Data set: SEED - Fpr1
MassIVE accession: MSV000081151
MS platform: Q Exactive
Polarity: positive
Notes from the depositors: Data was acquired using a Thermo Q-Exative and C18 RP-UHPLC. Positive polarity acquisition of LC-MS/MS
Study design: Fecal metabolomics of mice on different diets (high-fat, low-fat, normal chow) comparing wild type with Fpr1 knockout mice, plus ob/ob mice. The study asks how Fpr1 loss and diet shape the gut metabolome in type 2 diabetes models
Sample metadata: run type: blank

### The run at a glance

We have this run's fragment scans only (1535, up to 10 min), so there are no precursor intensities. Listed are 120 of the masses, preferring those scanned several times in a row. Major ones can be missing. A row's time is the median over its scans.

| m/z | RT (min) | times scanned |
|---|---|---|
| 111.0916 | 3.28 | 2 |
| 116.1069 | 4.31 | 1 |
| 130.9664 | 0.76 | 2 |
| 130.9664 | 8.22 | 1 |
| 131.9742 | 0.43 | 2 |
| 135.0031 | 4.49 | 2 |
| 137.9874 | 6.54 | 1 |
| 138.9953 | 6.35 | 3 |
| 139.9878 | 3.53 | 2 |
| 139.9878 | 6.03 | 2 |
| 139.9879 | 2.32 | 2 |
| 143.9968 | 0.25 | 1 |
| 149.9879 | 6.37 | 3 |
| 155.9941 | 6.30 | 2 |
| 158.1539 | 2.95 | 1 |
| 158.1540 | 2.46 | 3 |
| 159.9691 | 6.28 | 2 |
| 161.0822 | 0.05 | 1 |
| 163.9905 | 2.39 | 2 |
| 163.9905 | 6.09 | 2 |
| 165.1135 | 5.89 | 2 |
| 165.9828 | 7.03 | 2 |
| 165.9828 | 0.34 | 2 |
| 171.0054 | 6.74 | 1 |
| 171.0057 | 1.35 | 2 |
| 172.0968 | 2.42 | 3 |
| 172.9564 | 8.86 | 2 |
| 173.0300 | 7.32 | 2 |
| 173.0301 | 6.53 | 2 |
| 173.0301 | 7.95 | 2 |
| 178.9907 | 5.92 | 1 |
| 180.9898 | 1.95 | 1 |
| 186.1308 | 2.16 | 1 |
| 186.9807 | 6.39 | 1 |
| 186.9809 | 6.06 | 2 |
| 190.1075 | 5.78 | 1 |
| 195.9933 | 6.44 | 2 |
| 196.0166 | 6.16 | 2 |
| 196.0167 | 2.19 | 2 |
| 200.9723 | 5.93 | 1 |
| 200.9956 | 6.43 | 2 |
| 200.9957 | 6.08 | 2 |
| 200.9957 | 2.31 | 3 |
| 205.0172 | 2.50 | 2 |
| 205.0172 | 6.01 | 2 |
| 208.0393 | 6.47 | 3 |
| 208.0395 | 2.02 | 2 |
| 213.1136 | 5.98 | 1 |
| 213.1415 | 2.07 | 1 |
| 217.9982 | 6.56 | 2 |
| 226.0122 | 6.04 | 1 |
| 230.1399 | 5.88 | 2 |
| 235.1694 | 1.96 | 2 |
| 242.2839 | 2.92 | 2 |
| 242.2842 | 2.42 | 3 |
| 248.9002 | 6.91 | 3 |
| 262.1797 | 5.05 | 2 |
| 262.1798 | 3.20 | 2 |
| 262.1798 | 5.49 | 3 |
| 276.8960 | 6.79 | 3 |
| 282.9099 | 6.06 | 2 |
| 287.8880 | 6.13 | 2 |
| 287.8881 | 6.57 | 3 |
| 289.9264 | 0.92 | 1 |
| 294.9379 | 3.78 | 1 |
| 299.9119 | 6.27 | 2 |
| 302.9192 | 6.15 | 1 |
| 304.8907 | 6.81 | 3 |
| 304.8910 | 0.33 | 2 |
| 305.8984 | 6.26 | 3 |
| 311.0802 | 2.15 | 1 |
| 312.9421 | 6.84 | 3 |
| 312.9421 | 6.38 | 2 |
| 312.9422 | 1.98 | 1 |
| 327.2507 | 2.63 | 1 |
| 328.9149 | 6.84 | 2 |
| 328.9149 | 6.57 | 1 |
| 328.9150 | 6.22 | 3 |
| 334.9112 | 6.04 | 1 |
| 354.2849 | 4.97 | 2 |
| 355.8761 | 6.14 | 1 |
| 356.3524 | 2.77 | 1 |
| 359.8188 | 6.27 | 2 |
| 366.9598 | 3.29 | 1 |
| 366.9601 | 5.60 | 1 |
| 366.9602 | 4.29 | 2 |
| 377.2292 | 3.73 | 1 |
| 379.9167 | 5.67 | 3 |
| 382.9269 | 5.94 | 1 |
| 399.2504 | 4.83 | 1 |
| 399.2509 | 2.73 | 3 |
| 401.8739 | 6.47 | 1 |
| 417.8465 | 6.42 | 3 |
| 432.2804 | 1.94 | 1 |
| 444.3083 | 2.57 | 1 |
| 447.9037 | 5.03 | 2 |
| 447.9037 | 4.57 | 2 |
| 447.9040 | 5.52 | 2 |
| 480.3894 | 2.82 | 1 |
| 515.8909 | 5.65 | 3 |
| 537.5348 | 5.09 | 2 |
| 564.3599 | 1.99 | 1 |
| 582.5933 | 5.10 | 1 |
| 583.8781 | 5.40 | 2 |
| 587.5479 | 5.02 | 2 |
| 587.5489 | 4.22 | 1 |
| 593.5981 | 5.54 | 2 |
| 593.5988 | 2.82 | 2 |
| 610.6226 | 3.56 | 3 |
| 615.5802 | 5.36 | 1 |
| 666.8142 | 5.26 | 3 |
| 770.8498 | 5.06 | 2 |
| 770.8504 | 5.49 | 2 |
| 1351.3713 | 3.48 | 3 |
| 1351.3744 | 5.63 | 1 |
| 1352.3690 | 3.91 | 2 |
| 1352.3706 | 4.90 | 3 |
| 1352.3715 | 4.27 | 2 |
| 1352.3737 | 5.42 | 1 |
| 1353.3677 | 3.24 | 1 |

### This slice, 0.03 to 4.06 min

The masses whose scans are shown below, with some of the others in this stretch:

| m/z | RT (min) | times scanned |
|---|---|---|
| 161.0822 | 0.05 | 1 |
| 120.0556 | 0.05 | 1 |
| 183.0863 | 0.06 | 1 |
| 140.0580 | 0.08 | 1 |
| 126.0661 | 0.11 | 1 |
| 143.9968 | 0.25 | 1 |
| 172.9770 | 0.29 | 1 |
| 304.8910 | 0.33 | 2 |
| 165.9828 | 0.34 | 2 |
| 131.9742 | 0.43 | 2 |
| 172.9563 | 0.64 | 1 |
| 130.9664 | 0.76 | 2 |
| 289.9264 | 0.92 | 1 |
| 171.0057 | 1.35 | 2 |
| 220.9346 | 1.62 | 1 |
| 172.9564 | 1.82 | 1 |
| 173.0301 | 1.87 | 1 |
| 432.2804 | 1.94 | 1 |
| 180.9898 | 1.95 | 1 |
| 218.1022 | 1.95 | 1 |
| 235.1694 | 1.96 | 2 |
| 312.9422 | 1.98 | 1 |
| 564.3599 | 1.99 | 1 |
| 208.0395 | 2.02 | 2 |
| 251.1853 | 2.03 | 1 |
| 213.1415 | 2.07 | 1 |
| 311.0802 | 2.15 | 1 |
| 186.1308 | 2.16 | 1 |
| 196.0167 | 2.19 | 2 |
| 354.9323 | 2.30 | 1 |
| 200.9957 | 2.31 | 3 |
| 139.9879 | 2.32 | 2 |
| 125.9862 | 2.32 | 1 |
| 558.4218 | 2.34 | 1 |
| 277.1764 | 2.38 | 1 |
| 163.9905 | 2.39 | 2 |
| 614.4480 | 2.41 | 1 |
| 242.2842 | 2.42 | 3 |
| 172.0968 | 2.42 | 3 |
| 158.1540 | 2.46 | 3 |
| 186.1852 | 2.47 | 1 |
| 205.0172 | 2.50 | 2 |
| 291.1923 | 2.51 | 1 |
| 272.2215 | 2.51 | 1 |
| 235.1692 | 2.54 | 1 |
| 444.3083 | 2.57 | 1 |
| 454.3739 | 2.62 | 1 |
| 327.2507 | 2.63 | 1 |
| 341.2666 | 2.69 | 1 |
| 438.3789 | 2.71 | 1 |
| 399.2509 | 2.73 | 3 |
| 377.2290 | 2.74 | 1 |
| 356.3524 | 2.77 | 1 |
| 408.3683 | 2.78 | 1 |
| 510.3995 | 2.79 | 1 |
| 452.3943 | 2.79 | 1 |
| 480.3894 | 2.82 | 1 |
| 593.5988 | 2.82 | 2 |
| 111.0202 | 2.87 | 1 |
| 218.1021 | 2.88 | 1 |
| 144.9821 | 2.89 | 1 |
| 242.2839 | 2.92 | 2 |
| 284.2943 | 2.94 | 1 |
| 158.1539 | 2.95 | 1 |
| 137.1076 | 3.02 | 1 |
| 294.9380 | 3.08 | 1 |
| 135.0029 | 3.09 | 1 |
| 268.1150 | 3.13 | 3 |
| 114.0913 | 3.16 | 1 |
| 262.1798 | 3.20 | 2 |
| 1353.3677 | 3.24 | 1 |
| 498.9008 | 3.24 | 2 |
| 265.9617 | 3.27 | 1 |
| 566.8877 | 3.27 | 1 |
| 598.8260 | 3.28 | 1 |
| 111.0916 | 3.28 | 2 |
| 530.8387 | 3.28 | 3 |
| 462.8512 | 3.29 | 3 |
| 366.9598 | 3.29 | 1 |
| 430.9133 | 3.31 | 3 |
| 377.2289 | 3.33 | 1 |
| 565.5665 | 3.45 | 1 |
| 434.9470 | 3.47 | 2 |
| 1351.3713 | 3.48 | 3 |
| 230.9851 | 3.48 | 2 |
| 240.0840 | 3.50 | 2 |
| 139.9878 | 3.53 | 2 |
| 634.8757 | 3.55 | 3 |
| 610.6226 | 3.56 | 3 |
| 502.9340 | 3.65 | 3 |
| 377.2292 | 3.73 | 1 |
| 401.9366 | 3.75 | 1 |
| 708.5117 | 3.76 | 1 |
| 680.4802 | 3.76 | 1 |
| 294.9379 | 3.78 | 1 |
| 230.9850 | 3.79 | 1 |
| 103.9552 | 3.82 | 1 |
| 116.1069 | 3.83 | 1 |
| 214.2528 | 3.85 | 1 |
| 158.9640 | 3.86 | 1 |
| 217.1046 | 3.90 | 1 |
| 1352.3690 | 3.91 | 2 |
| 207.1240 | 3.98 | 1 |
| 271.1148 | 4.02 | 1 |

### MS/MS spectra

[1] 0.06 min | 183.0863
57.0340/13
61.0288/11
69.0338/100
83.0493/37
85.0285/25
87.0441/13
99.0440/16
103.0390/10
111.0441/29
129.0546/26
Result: Level 3: C6H14O6 | [M+H]+ | Mannitol or isomer | OCC(O)C(O)C(O)C(O)CO.
Peak assignments:
- m/z 129.0546 C6H9O3+
- m/z 111.0441 C6H7O2+
- m/z 103.0390 C4H7O3+
- m/z 99.0440 C5H7O2+
- m/z 87.0441 C4H7O2+
- m/z 85.0285 C4H5O2+
- m/z 83.0493 C5H7O+
- m/z 69.0338 C4H5O+
- m/z 61.0288 C2H5O2+
- m/z 57.0340 C3H5O+

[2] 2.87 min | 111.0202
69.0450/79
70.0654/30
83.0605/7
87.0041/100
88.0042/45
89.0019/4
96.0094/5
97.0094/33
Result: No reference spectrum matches. Formula: undetermined.

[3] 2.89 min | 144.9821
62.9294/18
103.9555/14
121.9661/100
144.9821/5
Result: Likely inorganic or metal-containing ion.

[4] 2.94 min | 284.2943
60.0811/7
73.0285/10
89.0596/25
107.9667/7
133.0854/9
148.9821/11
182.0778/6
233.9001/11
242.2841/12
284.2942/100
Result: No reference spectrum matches. Formula: undetermined. Neutral losses: C2H2O to 242.2841.

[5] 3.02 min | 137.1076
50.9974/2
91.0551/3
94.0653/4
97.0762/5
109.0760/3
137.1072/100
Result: Likely formula C8H12N2 ([M+H]+, ion C8H13N2+).
Peak assignments:
- m/z 137.1072 C8H13N2+ (precursor)
- m/z 109.0760 C6H9N2+
- m/z 97.0762 C5H9N2+
- m/z 94.0653 C6H8N+
- m/z 91.0551 C7H7+
Chance of each structure for C8H12N2 [M+H]+:
- betahistine, CNCCc1ccccn1, p=36%
- other, p=64%

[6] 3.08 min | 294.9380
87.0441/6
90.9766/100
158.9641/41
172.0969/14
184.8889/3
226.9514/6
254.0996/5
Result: Likely salt cluster ion.

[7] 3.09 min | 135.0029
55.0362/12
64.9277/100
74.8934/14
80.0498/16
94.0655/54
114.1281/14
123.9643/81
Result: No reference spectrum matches. Formula: undetermined. Neutral losses: HPO3 to 55.0362.

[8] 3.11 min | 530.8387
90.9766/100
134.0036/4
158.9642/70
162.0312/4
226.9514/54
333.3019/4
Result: Reads as salt cluster ion (C5H9O12Cl2Na7K+).

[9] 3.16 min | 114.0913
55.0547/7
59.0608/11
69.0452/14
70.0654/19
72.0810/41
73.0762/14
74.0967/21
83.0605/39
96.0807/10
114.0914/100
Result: Likely formula C6H11NO ([M+H]+, ion C6H12NO+).
Peak assignments:
- m/z 114.0914 C6H12NO+ (precursor)
- m/z 96.0807 C6H10N+
- m/z 72.0810 C4H10N+
- m/z 70.0654 C4H8N+
- m/z 55.0547 C4H7+
Chance of each structure for C6H11NO [M+H]+:
- Caprolactam, OC1=NCCCCC1, p=24%
- 3-iminohexan-2-one, CCCC(=N)C(C)=O, p=6%
- other, p=70%

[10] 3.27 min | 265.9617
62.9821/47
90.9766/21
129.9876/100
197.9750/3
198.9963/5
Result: Likely inorganic or metal-containing ion.

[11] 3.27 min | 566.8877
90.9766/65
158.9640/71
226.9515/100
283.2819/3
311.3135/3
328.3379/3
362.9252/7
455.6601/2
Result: Likely salt cluster ion.

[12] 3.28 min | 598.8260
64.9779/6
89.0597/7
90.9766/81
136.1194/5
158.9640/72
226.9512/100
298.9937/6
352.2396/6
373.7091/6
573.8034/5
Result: Likely inorganic or metal-containing ion.

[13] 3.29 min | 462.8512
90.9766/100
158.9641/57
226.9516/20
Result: Reads as salt cluster ion (C4H8O10Cl2Na6K+).

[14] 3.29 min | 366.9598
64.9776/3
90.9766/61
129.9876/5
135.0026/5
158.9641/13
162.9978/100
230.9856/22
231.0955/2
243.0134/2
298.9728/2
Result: Likely inorganic or metal-containing ion.

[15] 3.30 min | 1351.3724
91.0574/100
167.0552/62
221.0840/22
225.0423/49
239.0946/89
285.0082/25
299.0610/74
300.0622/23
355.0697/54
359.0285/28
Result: Likely siloxane background ion.

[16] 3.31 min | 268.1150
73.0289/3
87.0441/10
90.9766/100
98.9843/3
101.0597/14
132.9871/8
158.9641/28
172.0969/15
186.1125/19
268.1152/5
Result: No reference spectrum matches. Formula: undetermined.

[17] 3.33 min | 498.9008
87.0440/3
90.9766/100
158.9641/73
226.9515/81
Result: Likely salt cluster ion.

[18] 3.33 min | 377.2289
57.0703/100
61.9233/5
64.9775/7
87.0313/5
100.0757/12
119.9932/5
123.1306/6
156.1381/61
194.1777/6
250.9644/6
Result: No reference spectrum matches. Formula candidates: C17H33N2O7+, score 0.22.

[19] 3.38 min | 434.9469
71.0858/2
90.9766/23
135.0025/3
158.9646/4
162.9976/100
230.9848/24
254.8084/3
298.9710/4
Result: Likely inorganic or metal-containing ion.

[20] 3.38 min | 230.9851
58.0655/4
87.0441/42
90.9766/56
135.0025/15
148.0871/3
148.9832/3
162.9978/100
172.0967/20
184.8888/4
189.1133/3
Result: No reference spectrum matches. Formula: undetermined.

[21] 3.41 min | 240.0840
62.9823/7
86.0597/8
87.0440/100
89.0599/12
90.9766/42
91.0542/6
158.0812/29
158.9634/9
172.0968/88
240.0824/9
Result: Likely formula C9H15NO5 ([M+Na]+, ion C9H15NNaO5+). Another ion of the same compound would help confirm this.
Peak assignments:
- m/z 240.0824 C9H15NNaO5+ (precursor)
- m/z 172.0968 C8H14NO3+
- m/z 158.0812 C7H12NO3+
- m/z 91.0542 C7H7+
- m/z 89.0599 C4H9O2+
- m/z 87.0440 C4H7O2+
- m/z 86.0597 C4H8NO+

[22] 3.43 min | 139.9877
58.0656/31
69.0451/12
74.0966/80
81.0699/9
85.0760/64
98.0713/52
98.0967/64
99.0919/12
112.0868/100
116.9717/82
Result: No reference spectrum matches. Formula: undetermined.

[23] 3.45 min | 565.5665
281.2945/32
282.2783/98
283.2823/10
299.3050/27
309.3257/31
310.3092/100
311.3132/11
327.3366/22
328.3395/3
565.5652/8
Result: Likely formula C36H72N2O2 ([M+H]+, ion C36H73N2O2+). Class: Fatty Acyls.
Peak assignments:
- m/z 565.5652 C36H73N2O2+ (precursor)
- m/z 327.3366 C20H43N2O+
- m/z 309.3257 C20H41N2+
- m/z 299.3050 C18H39N2O+
- m/z 282.2783 C18H36NO+
- m/z 281.2945 C18H37N2+
Chance of each structure for C36H72N2O2 [M+H]+:
- N-[2-(hexadecanoylamino)ethyl]octadecanamide, CCCCCCCCCCCCCCCCCC(=O)NCCNC(=O)CCCCCCCCCCCCCCC, p=54%
- other, p=46%

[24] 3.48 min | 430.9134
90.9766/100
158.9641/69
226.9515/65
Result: Likely salt cluster ion.

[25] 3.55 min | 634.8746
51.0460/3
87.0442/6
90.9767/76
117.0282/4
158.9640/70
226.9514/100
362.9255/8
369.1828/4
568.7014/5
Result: Likely salt cluster ion.

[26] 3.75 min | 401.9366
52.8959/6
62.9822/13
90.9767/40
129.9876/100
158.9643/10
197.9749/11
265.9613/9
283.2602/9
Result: Likely inorganic or metal-containing ion.

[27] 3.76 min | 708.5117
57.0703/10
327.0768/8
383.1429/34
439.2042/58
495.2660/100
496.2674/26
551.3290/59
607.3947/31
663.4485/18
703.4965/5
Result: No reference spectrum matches. Formula candidates: C44H71NO4P+, score 0.15.

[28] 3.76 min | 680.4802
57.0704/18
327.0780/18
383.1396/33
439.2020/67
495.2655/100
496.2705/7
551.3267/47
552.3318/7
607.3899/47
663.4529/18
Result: Likely Tris(2,4-di-tert-butylphenyl)phosphate, CC(C)(C)c1ccc(OP(=O)(Oc2ccc(C(C)(C)C)cc2C(C)(C)C)Oc2ccc(C(C)(C)C)cc2C(C)(C)C)c(C(C)(C)C)c1 (C42H63O4P, [M+NH4]+).
Peak assignments:
- m/z 663.4529 C42H64O4P+
- m/z 607.3899 C38H56O4P+
- m/z 495.2655 C30H40O4P+
- m/z 327.0780 C18H16O4P+
- m/z 57.0704 C4H9+ (piece *C(C)(C)C)
Chance of each structure for C42H63O4P [M+NH4]+:
- Tris(2,4-di-tert-butylphenyl)phosphate, CC(C)(C)c1ccc(OP(=O)(Oc2ccc(C(C)(C)C)cc2C(C)(C)C)Oc2ccc(C(C)(C)C)cc2C(C)(C)C)c(C(C)(C)C)c1, p=86%
- other, p=14%

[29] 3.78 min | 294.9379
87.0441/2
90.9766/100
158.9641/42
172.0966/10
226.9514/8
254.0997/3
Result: Likely salt cluster ion.

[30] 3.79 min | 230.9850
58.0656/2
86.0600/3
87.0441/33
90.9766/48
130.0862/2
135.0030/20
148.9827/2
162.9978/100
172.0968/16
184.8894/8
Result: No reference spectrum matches. Formula: undetermined.

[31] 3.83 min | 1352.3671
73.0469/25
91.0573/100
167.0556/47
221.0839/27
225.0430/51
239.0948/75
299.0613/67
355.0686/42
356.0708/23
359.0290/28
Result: Likely siloxane background ion.

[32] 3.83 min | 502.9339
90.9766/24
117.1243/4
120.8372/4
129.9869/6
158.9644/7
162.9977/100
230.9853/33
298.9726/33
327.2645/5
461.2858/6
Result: Likely inorganic or metal-containing ion.

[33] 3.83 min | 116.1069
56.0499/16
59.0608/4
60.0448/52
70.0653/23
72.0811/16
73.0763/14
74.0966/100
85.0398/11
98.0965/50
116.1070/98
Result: Ion formula C6H14NO+; adduct and structure open.
Peak assignments:
- m/z 116.1070 C6H14NO+ (precursor)
- m/z 98.0965 C6H12N+
- m/z 74.0966 C4H12N+
- m/z 72.0811 C4H10N+
- m/z 70.0653 C4H8N+
- m/z 60.0448 C2H6NO+
- m/z 56.0499 C3H6N+

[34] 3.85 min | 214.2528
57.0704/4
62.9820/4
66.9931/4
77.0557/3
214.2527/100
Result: Tentative composition C14H32N+.

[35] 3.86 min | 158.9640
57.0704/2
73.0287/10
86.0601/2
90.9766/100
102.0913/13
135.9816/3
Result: Likely salt cluster ion.

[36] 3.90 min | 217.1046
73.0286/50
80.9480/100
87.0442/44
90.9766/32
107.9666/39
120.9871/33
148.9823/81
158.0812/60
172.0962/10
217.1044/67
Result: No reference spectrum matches. Formula: undetermined.

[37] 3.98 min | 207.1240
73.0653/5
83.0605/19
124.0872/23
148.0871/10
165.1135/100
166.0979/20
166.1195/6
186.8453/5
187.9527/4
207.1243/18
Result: Likely formula C10H14N4O ([M+H]+, ion C10H15N4O+).
Peak assignments:
- m/z 207.1243 C10H15N4O+ (precursor)
- m/z 166.0979 C8H12N3O+
- m/z 165.1135 C8H13N4+
- m/z 148.0871 C8H10N3+
- m/z 124.0872 C6H10N3+
- m/z 83.0605 C4H7N2+
- m/z 73.0653 C4H9O+

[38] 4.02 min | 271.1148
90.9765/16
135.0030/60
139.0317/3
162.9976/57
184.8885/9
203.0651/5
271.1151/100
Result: Tentative composition C11H20NaO6+. Another ion of the same compound would help confirm this.

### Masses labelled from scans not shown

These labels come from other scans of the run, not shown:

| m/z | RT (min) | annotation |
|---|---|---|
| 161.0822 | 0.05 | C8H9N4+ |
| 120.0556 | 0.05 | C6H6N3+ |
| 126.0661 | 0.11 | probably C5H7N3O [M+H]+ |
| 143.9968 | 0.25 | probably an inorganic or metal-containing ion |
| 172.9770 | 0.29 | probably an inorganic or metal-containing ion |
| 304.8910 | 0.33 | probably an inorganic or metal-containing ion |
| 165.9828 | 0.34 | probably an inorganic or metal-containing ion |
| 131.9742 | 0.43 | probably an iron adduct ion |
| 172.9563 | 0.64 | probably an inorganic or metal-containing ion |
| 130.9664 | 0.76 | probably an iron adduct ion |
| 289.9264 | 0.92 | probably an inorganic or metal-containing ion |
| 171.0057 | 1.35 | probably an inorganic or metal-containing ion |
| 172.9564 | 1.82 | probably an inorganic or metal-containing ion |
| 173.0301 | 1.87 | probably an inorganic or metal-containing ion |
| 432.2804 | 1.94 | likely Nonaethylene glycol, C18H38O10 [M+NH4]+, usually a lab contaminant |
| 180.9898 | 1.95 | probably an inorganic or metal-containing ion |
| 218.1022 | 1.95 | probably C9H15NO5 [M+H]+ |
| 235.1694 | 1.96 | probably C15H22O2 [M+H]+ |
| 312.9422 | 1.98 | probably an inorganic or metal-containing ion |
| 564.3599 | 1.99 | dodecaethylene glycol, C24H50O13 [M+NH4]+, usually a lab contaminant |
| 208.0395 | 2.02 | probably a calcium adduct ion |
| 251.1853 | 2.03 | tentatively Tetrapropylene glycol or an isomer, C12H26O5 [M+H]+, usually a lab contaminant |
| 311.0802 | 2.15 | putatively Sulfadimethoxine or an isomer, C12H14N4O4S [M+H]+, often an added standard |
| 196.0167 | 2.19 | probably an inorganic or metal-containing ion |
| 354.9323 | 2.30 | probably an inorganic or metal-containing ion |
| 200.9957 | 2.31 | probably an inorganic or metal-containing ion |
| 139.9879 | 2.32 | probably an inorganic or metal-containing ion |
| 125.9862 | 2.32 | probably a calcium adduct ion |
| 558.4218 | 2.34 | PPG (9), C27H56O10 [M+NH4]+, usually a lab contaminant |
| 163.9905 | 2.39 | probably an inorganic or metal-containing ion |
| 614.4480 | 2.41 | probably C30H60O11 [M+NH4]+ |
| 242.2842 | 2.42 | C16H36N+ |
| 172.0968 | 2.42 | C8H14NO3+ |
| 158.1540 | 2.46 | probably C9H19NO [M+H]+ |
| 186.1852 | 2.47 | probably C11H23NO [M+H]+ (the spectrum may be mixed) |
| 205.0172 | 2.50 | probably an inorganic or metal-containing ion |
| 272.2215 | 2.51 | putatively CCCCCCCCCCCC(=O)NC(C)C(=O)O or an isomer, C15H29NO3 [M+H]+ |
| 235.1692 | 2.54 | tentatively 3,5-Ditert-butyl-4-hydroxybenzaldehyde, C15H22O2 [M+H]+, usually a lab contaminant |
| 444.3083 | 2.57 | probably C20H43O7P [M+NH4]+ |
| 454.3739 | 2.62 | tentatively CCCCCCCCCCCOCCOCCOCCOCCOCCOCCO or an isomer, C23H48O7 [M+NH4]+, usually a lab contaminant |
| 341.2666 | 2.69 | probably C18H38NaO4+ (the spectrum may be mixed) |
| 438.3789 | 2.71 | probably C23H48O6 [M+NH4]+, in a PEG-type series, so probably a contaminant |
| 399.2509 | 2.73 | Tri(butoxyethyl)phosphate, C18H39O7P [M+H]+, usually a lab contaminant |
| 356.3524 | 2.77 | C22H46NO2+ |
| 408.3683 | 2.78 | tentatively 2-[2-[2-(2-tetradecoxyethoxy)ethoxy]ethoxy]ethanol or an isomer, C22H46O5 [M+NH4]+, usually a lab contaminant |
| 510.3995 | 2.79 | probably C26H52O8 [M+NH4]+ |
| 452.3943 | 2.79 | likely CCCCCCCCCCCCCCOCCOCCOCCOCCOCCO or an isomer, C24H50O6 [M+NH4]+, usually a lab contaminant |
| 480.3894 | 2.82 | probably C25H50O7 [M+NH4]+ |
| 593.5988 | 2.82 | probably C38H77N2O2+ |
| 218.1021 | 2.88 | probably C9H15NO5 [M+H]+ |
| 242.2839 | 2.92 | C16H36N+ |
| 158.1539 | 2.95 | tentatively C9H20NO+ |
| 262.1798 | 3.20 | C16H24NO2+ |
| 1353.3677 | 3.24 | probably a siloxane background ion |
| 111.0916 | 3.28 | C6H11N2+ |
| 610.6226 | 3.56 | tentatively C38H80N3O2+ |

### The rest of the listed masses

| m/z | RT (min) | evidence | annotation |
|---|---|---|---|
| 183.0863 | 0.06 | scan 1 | tentatively Mannitol or an isomer, C6H14O6 [M+H]+ |
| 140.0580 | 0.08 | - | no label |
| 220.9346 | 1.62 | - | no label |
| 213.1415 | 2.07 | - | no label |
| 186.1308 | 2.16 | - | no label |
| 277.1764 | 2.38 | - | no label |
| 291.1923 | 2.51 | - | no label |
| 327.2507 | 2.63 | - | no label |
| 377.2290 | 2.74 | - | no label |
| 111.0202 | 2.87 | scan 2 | no label |
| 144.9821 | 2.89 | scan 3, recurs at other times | probably an inorganic or metal-containing ion (perhaps background, or a peak's tail) |
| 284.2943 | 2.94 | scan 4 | no label |
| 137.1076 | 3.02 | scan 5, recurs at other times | probably C8H12N2 [M+H]+ (perhaps background, or a peak's tail) |
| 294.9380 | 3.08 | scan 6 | probably a salt cluster ion |
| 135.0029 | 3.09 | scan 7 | no label |
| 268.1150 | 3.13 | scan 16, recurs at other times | no label (perhaps background, or a peak's tail) |
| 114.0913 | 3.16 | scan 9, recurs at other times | probably C6H11NO [M+H]+ (perhaps background, or a peak's tail) |
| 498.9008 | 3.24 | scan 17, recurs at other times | probably a salt cluster ion (perhaps background, or a peak's tail) |
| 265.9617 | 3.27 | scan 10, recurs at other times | probably an inorganic or metal-containing ion (perhaps background, or a peak's tail) |
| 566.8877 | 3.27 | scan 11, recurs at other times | probably a salt cluster ion (perhaps background, or a peak's tail) |
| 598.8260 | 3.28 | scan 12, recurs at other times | probably an inorganic or metal-containing ion (perhaps background, or a peak's tail) |
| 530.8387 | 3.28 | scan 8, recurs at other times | probably a salt cluster ion (perhaps background, or a peak's tail) |
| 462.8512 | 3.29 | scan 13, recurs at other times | probably a salt cluster ion (perhaps background, or a peak's tail) |
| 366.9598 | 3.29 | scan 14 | probably an inorganic or metal-containing ion |
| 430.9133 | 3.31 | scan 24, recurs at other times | probably a salt cluster ion (perhaps background, or a peak's tail) |
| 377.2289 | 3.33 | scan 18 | no label |
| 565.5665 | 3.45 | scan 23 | probably C36H72N2O2 [M+H]+ |
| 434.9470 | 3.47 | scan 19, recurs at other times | probably an inorganic or metal-containing ion (perhaps background, or a peak's tail) |
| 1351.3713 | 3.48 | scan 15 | probably a siloxane background ion |
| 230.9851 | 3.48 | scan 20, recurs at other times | no label (perhaps background, or a peak's tail) |
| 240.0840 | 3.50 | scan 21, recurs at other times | probably C9H15NO5 [M+Na]+ (perhaps background, or a peak's tail) |
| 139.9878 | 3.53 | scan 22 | no label |
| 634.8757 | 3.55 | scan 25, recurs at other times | probably a salt cluster ion (perhaps background, or a peak's tail) |
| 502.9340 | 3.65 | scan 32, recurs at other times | probably an inorganic or metal-containing ion (perhaps background, or a peak's tail) |
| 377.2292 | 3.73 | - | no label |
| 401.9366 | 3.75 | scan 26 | probably an inorganic or metal-containing ion |
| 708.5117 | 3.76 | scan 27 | no label |
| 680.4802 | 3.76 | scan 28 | likely Tris(2,4-di-tert-butylphenyl)phosphate, C42H63O4P [M+NH4]+, usually a lab contaminant |
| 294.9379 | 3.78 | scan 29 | probably a salt cluster ion |
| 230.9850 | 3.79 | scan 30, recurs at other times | no label (perhaps background, or a peak's tail) |
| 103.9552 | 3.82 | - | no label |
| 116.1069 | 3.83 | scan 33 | C6H14NO+ |
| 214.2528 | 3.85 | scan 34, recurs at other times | tentatively C14H32N+ (perhaps background, or a peak's tail) |
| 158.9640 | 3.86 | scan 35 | probably a salt cluster ion |
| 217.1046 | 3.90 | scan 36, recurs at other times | no label (perhaps background, or a peak's tail) |
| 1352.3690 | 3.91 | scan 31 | probably a siloxane background ion |
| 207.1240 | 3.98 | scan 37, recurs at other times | probably C10H14N4O [M+H]+ (perhaps background, or a peak's tail) |
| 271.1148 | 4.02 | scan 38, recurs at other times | tentatively C11H20NaO6+ (perhaps background, or a peak's tail) |